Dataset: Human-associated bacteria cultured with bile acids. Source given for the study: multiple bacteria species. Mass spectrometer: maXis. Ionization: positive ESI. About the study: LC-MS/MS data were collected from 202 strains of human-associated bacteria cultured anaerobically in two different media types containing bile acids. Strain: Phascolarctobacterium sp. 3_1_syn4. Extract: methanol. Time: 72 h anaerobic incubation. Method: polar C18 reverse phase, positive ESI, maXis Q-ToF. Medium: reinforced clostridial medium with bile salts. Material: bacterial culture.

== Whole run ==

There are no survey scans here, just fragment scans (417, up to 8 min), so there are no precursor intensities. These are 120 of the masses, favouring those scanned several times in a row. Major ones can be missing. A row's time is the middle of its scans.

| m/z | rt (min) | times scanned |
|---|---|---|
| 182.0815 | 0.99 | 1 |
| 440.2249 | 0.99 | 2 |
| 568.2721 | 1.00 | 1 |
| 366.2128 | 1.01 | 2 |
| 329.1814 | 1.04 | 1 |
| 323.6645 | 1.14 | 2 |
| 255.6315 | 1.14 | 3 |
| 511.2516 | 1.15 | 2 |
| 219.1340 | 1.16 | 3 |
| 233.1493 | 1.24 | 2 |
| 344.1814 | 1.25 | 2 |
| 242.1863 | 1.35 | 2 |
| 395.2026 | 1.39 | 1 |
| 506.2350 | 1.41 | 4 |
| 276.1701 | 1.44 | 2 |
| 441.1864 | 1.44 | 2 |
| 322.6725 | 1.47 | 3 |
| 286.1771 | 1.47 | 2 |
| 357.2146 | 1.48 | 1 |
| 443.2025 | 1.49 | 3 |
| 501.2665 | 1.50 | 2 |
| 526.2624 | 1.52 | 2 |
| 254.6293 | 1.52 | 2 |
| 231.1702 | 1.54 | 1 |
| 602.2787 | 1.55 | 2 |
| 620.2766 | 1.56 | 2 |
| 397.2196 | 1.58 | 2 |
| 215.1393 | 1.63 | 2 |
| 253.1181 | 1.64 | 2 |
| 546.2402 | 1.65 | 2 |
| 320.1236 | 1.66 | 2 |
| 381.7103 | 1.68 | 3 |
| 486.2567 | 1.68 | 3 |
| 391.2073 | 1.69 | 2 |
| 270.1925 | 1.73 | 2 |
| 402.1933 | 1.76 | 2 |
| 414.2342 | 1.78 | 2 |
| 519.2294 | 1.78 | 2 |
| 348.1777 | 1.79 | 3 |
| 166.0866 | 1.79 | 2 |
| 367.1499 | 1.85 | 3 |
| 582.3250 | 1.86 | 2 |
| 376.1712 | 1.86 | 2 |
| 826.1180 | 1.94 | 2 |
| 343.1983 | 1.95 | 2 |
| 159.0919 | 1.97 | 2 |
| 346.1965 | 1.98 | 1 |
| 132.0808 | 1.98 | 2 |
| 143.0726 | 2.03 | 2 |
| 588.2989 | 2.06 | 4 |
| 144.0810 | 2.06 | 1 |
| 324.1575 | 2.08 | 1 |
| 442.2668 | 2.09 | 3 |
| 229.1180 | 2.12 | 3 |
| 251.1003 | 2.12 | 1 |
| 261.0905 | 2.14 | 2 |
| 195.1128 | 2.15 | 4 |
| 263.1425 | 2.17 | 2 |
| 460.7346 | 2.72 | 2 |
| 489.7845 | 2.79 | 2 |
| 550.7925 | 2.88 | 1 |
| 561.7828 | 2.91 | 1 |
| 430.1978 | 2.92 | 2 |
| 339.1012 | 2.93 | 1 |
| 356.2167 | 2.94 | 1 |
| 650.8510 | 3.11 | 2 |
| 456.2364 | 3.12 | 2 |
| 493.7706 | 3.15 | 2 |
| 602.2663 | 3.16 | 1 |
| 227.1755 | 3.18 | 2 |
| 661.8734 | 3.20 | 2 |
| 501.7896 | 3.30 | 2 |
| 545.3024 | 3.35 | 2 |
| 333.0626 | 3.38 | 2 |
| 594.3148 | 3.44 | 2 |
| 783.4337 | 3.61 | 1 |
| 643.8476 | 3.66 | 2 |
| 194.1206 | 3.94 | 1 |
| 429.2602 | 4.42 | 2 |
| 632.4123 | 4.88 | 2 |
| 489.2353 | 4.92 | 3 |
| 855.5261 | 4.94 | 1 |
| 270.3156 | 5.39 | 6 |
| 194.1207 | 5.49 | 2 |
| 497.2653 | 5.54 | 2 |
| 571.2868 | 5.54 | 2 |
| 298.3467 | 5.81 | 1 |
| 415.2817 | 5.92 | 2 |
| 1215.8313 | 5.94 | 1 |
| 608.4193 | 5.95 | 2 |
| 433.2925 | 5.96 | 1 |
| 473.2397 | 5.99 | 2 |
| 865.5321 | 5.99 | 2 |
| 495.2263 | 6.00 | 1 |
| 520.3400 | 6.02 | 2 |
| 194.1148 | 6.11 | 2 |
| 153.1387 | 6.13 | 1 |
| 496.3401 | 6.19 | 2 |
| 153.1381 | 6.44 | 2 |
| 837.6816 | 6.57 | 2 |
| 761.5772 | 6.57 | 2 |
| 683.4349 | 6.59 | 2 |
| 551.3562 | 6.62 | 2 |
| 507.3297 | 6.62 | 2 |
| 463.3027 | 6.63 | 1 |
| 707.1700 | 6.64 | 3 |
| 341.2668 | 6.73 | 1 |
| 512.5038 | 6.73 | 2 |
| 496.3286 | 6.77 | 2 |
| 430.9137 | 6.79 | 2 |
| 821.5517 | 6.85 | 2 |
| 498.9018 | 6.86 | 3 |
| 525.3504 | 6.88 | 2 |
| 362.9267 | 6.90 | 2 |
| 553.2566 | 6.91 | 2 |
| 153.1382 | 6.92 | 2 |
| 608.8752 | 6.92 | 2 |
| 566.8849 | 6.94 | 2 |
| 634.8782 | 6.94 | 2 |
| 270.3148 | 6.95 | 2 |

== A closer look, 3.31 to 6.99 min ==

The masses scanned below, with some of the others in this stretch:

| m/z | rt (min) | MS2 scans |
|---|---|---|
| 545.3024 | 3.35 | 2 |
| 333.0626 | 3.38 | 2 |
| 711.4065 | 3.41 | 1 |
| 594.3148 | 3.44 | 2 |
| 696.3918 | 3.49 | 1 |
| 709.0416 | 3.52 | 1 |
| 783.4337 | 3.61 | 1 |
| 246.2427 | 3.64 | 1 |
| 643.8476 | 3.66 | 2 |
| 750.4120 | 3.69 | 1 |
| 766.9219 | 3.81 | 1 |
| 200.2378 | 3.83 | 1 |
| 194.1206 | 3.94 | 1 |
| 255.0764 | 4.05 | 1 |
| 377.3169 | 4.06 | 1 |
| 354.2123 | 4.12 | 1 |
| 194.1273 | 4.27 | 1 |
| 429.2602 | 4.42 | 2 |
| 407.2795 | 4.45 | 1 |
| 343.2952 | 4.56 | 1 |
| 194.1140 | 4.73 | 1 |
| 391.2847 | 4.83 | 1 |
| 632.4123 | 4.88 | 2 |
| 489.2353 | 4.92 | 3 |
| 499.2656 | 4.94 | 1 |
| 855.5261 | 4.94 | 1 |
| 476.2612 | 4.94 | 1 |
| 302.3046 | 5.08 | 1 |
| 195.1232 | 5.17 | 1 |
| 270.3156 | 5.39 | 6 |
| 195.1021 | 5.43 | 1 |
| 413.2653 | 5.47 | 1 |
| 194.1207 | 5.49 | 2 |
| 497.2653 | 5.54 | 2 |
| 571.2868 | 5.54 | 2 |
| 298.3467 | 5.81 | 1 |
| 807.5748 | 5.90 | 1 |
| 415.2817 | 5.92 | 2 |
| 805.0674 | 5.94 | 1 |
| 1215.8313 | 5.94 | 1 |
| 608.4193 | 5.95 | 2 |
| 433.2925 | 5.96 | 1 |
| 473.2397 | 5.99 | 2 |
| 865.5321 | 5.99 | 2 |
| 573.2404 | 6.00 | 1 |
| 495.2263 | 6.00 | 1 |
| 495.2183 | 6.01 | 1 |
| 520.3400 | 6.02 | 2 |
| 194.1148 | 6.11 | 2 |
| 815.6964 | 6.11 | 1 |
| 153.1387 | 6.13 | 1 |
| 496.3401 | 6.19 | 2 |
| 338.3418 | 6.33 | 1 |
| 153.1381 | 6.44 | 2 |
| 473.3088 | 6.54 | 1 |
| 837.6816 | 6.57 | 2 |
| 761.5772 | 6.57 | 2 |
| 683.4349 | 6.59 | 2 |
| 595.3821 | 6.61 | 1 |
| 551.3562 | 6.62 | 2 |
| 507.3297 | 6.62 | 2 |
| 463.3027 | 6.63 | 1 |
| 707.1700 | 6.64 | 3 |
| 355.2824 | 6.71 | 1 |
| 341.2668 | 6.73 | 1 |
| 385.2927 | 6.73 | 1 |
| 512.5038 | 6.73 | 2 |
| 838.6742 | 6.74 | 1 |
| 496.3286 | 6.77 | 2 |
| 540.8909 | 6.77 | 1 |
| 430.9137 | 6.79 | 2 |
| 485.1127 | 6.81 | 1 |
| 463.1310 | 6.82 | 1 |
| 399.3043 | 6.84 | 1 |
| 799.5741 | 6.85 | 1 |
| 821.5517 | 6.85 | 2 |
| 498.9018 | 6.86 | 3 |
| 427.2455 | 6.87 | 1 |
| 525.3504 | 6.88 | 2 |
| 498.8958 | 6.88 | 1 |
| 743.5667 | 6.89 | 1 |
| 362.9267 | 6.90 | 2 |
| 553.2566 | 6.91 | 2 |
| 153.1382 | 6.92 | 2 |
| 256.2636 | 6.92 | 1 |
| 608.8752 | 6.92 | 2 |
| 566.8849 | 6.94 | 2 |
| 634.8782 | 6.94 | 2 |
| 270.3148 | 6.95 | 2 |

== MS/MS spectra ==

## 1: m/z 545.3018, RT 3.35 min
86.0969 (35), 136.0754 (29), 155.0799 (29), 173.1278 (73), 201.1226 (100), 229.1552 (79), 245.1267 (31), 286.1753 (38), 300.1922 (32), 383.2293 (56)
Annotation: Small ions: 86.0969 C5H12N+. Often a marker: 86.0969 (leucine or isoleucine immonium); isomers are possible.

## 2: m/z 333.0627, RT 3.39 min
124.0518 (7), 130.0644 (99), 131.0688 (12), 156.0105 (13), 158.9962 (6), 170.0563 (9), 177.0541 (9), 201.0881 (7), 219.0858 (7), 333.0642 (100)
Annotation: [M+Na]+ of C12H14N4O4S; probably Sulfadimethoxine, COc1cc(NS(=O)(=O)c2ccc(N)cc2)nc(OC)n1 or a near isomer. This ion alone may not settle the call. Estimated probability 0.74.
Assigned peaks:
- m/z 130.0644 C9H8N+
- m/z 156.0105 C6H6NO2S+
- m/z 170.0563 C6H8N3O3+
- m/z 177.0541 C10H9O3+
- m/z 219.0858 C8H12N4NaO2+
- m/z 333.0642 C12H14N4NaO4S+ precursor

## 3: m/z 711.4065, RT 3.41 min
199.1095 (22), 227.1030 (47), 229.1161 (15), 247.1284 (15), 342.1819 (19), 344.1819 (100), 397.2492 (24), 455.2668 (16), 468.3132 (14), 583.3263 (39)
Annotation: Unknown.

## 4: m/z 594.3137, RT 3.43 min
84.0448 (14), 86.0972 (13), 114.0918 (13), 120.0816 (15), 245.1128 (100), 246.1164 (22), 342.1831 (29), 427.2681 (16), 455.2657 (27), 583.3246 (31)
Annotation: Small ions: 120.0816 C8H10N+, 114.0918 C6H12NO+, 86.0972 C5H12N+, 84.0448 C4H6NO+.

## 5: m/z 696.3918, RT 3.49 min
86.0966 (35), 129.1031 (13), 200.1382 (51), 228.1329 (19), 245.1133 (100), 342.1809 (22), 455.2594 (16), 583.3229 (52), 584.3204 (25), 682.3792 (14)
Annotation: Small ions: 129.1031 C6H13N2O+, 86.0966 C5H12N+. Often a marker: 86.0966 (leucine or isoleucine immonium); isomers are possible.

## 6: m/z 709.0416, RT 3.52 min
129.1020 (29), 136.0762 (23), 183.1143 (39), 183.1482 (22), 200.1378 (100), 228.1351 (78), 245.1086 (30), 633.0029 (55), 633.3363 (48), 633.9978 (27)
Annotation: Small ions: 136.0762 C8H10NO+. Often a marker: 136.0762 (tyrosine immonium); isomers are possible.

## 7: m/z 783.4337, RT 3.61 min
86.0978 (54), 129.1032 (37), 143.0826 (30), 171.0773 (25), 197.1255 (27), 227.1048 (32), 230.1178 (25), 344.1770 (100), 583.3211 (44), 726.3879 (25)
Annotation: Small ions: 129.1032 C6H13N2O+.

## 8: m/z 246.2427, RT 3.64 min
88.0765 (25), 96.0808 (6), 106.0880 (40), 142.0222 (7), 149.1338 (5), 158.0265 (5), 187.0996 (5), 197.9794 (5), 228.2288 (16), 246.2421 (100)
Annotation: Tentative composition C14H32NO2+.

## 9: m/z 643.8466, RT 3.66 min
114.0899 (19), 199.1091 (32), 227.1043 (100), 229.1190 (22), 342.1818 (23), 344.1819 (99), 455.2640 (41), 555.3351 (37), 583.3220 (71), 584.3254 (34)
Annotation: No confident match or formula.

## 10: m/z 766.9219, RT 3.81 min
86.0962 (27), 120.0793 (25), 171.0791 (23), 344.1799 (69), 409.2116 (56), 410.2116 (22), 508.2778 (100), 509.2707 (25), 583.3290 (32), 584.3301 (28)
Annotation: Small ions: 86.0962 C5H12N+. Often a marker: 86.0962 (leucine or isoleucine immonium); isomers are possible.

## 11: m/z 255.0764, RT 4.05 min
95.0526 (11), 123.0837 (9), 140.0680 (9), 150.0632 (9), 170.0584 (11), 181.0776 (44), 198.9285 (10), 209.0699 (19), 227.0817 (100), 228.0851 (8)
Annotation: Likely formula C14H10N2O3 ([M+H]+, ion C14H11N2O3+). Estimated probability 0.88.
Assigned peaks:
- m/z 209.0699 C13H9N2O+
- m/z 227.0817 C13H11N2O2+

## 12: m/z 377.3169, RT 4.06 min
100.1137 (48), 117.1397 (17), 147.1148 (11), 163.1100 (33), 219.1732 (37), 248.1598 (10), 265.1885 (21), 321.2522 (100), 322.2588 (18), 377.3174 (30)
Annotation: Ion formula C23H41N2O2+; adduct and structure open. This scan alone may not settle the call.

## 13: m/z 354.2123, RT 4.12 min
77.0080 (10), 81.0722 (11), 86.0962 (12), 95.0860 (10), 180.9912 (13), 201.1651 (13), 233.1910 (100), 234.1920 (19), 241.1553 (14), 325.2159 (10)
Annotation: Tentative composition C19H32NO3S+. This scan alone may not settle the call. Estimated probability 0.68.
Assigned peaks:
- m/z 86.0962 C5H12N+
- m/z 95.0860 C7H11+
- m/z 233.1910 C16H25O+

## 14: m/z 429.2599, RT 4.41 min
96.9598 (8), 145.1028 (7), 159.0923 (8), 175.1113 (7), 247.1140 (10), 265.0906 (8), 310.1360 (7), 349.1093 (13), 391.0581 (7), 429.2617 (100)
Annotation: Tentative composition C24H38NaO5+. This scan alone may not settle the call.

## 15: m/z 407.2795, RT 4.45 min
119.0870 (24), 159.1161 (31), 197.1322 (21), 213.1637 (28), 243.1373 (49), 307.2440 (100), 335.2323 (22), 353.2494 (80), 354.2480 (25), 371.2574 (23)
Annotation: Ion formula C24H39O5+; adduct and structure open. This scan alone may not settle the call.

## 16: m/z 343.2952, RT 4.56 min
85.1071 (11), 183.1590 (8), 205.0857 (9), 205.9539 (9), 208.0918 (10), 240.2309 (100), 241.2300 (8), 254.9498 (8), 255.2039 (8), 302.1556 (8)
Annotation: Tentative composition C19H39N2O3+. Estimated probability 0.88. Likely class: Carboxylic acids and derivatives.
Assigned peaks:
- m/z 240.2309 C15H30NO+

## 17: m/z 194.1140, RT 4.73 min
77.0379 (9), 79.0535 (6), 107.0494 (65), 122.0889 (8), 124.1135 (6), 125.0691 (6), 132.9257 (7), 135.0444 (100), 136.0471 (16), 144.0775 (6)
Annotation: No annotation.

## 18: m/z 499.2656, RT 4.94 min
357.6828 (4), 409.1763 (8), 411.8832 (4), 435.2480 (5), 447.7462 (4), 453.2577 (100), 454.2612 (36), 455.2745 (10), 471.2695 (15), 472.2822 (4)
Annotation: Tentative composition C27H40NaO7+. This scan alone may not settle the call.

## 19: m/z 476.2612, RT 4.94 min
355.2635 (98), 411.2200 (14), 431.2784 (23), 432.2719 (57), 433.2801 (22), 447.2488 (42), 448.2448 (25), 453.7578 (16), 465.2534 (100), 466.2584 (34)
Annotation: Neutral losses: CO2 to 432.2719.

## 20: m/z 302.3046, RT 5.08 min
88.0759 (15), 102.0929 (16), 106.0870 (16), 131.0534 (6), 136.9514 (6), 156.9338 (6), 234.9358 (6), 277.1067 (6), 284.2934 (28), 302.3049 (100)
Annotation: Ion formula C18H40NO2+; adduct and structure open.

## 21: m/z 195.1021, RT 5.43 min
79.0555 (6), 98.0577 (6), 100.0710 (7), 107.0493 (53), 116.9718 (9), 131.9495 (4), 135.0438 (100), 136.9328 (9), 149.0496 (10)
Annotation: Likely formula C11H14O3 ([M+H]+, ion C11H15O3+). This scan alone may not settle the call. Estimated probability 0.91.
Assigned peaks:
- m/z 107.0493 C7H7O+
- m/z 135.0438 C8H7O2+

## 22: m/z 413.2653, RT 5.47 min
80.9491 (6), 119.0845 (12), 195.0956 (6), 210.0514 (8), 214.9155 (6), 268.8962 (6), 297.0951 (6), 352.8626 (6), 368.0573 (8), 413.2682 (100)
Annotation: Tentative composition C24H38NaO4+. This scan alone may not settle the call.

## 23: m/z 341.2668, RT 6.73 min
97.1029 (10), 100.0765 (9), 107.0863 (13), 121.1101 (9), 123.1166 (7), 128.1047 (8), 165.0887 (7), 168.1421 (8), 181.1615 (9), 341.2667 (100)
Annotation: Tentative composition C20H37O4+. This scan alone may not settle the call.

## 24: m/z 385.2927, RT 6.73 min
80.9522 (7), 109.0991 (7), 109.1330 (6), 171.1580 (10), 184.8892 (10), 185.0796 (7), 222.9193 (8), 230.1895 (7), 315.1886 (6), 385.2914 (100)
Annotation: Likely siloxane background ion. This scan alone may not settle the call. Estimated probability 0.90.

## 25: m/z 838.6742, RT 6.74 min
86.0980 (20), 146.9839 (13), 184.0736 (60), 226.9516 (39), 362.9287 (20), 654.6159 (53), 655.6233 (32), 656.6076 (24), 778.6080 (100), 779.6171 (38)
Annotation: Tentative composition C46H94N3NaO6P+. This ion alone may not settle the call. Estimated probability 0.62.
Assigned peaks:
- m/z 146.9839 C4H4O4P+
- m/z 778.6080 C44H86NNaO6P+

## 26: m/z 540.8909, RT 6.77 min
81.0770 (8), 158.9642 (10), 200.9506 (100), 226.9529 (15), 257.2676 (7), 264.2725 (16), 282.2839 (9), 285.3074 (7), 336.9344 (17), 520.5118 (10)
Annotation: Likely inorganic or metal-containing ion. This scan alone may not settle the call. Estimated probability 0.51.

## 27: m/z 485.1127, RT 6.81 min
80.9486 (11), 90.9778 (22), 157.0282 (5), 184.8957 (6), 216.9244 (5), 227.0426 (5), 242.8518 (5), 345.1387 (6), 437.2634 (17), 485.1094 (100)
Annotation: Tentative composition C23H21F3N2NaO3S+. This ion alone may not settle the call.

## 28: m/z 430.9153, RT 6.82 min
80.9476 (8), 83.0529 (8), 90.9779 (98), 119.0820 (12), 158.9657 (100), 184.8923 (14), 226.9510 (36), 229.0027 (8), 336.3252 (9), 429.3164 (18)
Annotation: Likely salt cluster ion. Estimated probability 0.80.

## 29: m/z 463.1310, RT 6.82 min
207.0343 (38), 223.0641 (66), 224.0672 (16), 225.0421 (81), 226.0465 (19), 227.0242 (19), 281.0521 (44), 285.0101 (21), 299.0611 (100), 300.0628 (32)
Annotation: No annotation.

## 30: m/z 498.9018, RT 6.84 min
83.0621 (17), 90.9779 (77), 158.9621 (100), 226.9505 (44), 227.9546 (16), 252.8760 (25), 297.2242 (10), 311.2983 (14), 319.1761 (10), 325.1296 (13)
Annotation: Likely salt cluster ion. Estimated probability 0.80.

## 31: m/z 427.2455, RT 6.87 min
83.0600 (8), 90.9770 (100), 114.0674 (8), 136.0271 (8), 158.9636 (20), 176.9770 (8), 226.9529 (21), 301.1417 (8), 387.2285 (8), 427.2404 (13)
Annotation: Tentative composition C24H36NaO5+. This scan alone may not settle the call. Much of the strong signal is not assigned to this ion.

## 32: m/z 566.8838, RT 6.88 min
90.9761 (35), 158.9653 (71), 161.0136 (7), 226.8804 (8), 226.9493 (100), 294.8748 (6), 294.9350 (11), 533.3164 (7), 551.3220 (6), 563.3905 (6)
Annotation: Likely inorganic or metal-containing ion. Estimated probability 0.80.

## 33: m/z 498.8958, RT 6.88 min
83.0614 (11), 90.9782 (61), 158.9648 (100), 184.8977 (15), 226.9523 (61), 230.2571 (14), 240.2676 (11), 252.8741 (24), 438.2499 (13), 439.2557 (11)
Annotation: Likely inorganic or metal-containing ion. This scan alone may not settle the call. Estimated probability 0.60.

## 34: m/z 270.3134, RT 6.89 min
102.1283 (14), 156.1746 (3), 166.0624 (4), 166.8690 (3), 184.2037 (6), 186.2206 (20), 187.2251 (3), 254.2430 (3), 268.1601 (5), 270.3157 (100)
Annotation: No annotation.

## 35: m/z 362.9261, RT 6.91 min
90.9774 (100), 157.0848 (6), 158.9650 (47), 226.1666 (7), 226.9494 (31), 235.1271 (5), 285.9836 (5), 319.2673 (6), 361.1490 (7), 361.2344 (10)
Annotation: Likely salt cluster ion. Estimated probability 0.80.

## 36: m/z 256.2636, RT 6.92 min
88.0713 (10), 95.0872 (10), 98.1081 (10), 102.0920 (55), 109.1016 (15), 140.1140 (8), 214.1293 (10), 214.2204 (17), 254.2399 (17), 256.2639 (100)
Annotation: Likely formula C16H33NO ([M+H]+, ion C16H34NO+).

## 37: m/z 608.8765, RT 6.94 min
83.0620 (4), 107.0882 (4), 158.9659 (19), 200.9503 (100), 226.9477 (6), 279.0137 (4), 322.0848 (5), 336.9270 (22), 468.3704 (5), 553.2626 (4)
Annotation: Likely inorganic or metal-containing ion. Estimated probability 0.80.

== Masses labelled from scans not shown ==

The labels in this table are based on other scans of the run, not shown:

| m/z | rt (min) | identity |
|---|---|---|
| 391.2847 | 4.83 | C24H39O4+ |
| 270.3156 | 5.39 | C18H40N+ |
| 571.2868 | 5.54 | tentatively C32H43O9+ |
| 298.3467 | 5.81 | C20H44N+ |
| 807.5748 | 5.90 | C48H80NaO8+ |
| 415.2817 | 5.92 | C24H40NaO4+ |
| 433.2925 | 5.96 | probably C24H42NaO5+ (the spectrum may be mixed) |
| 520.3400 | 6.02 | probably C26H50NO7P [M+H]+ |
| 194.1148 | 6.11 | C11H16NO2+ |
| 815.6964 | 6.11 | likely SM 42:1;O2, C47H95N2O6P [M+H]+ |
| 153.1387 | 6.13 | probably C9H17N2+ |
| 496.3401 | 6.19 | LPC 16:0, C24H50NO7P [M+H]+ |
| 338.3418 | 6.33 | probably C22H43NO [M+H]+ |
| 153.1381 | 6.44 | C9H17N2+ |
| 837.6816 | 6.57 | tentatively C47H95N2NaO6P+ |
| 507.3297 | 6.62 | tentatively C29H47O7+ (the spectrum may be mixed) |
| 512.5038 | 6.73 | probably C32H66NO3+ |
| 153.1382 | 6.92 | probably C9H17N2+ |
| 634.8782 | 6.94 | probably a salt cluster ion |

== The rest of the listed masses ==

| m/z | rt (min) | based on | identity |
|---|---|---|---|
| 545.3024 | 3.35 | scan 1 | unlabelled |
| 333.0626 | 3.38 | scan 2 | likely Sulfadimethoxine or an isomer, C12H14N4O4S [M+Na]+, often an added standard |
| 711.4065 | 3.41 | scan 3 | unlabelled |
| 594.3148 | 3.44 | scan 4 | unlabelled |
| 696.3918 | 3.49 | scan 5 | unlabelled |
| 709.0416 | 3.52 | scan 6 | unlabelled |
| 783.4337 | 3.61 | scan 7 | unlabelled |
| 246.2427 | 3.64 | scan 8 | tentatively C14H32NO2+ |
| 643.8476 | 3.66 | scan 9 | unlabelled |
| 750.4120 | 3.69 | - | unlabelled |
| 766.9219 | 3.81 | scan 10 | unlabelled |
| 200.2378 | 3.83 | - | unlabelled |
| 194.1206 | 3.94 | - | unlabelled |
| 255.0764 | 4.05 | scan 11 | probably C14H10N2O3 [M+H]+ |
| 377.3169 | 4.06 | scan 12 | probably C23H41N2O2+ |
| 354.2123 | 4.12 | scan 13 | tentatively C19H32NO3S+ |
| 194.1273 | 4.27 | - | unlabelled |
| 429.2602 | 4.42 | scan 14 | tentatively C24H38NaO5+ |
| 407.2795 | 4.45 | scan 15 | probably C24H39O5+ |
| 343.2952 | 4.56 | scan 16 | tentatively C19H39N2O3+ |
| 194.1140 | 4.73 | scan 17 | unlabelled |
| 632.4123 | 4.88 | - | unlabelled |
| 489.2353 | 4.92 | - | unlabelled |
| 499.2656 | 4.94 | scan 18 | tentatively C27H40NaO7+ |
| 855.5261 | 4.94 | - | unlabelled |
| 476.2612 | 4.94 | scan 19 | unlabelled |
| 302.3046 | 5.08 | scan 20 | probably C18H40NO2+ |
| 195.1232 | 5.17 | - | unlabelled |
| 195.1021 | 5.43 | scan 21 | probably C11H14O3 [M+H]+ |
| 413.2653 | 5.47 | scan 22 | tentatively C24H38NaO4+ |
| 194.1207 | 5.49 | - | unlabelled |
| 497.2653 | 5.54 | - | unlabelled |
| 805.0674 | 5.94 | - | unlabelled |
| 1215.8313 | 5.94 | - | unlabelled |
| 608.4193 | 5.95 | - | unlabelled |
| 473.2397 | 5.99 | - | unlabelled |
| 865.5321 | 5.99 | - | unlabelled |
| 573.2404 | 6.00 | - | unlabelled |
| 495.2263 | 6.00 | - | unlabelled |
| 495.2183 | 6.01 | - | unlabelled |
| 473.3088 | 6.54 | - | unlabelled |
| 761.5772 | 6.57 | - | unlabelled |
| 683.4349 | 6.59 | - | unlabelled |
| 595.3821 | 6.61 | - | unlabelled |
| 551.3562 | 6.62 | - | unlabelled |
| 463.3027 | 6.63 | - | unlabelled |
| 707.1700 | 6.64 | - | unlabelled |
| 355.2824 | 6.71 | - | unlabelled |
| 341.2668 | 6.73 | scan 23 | tentatively C20H37O4+ |
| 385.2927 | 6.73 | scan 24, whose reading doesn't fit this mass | unlabelled |
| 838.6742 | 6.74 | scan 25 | tentatively C46H94N3NaO6P+ |
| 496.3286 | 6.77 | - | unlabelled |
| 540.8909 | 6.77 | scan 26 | probably an inorganic or metal-containing ion |
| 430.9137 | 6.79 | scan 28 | probably a salt cluster ion |
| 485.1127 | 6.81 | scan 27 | tentatively C23H21F3N2NaO3S+ |
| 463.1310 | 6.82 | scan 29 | unlabelled |
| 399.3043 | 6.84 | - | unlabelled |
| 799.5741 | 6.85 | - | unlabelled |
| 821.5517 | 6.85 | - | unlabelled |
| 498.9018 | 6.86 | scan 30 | probably a salt cluster ion |
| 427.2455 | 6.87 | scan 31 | tentatively C24H36NaO5+ (the spectrum may be mixed) |
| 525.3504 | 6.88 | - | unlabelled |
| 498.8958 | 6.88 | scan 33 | probably an inorganic or metal-containing ion |
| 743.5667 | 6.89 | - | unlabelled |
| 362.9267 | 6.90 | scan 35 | probably a salt cluster ion |
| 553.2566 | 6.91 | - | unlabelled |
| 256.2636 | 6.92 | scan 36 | probably C16H33NO [M+H]+ |
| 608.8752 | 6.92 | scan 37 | probably an inorganic or metal-containing ion |
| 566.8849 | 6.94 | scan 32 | probably an inorganic or metal-containing ion |
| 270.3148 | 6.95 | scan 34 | unlabelled |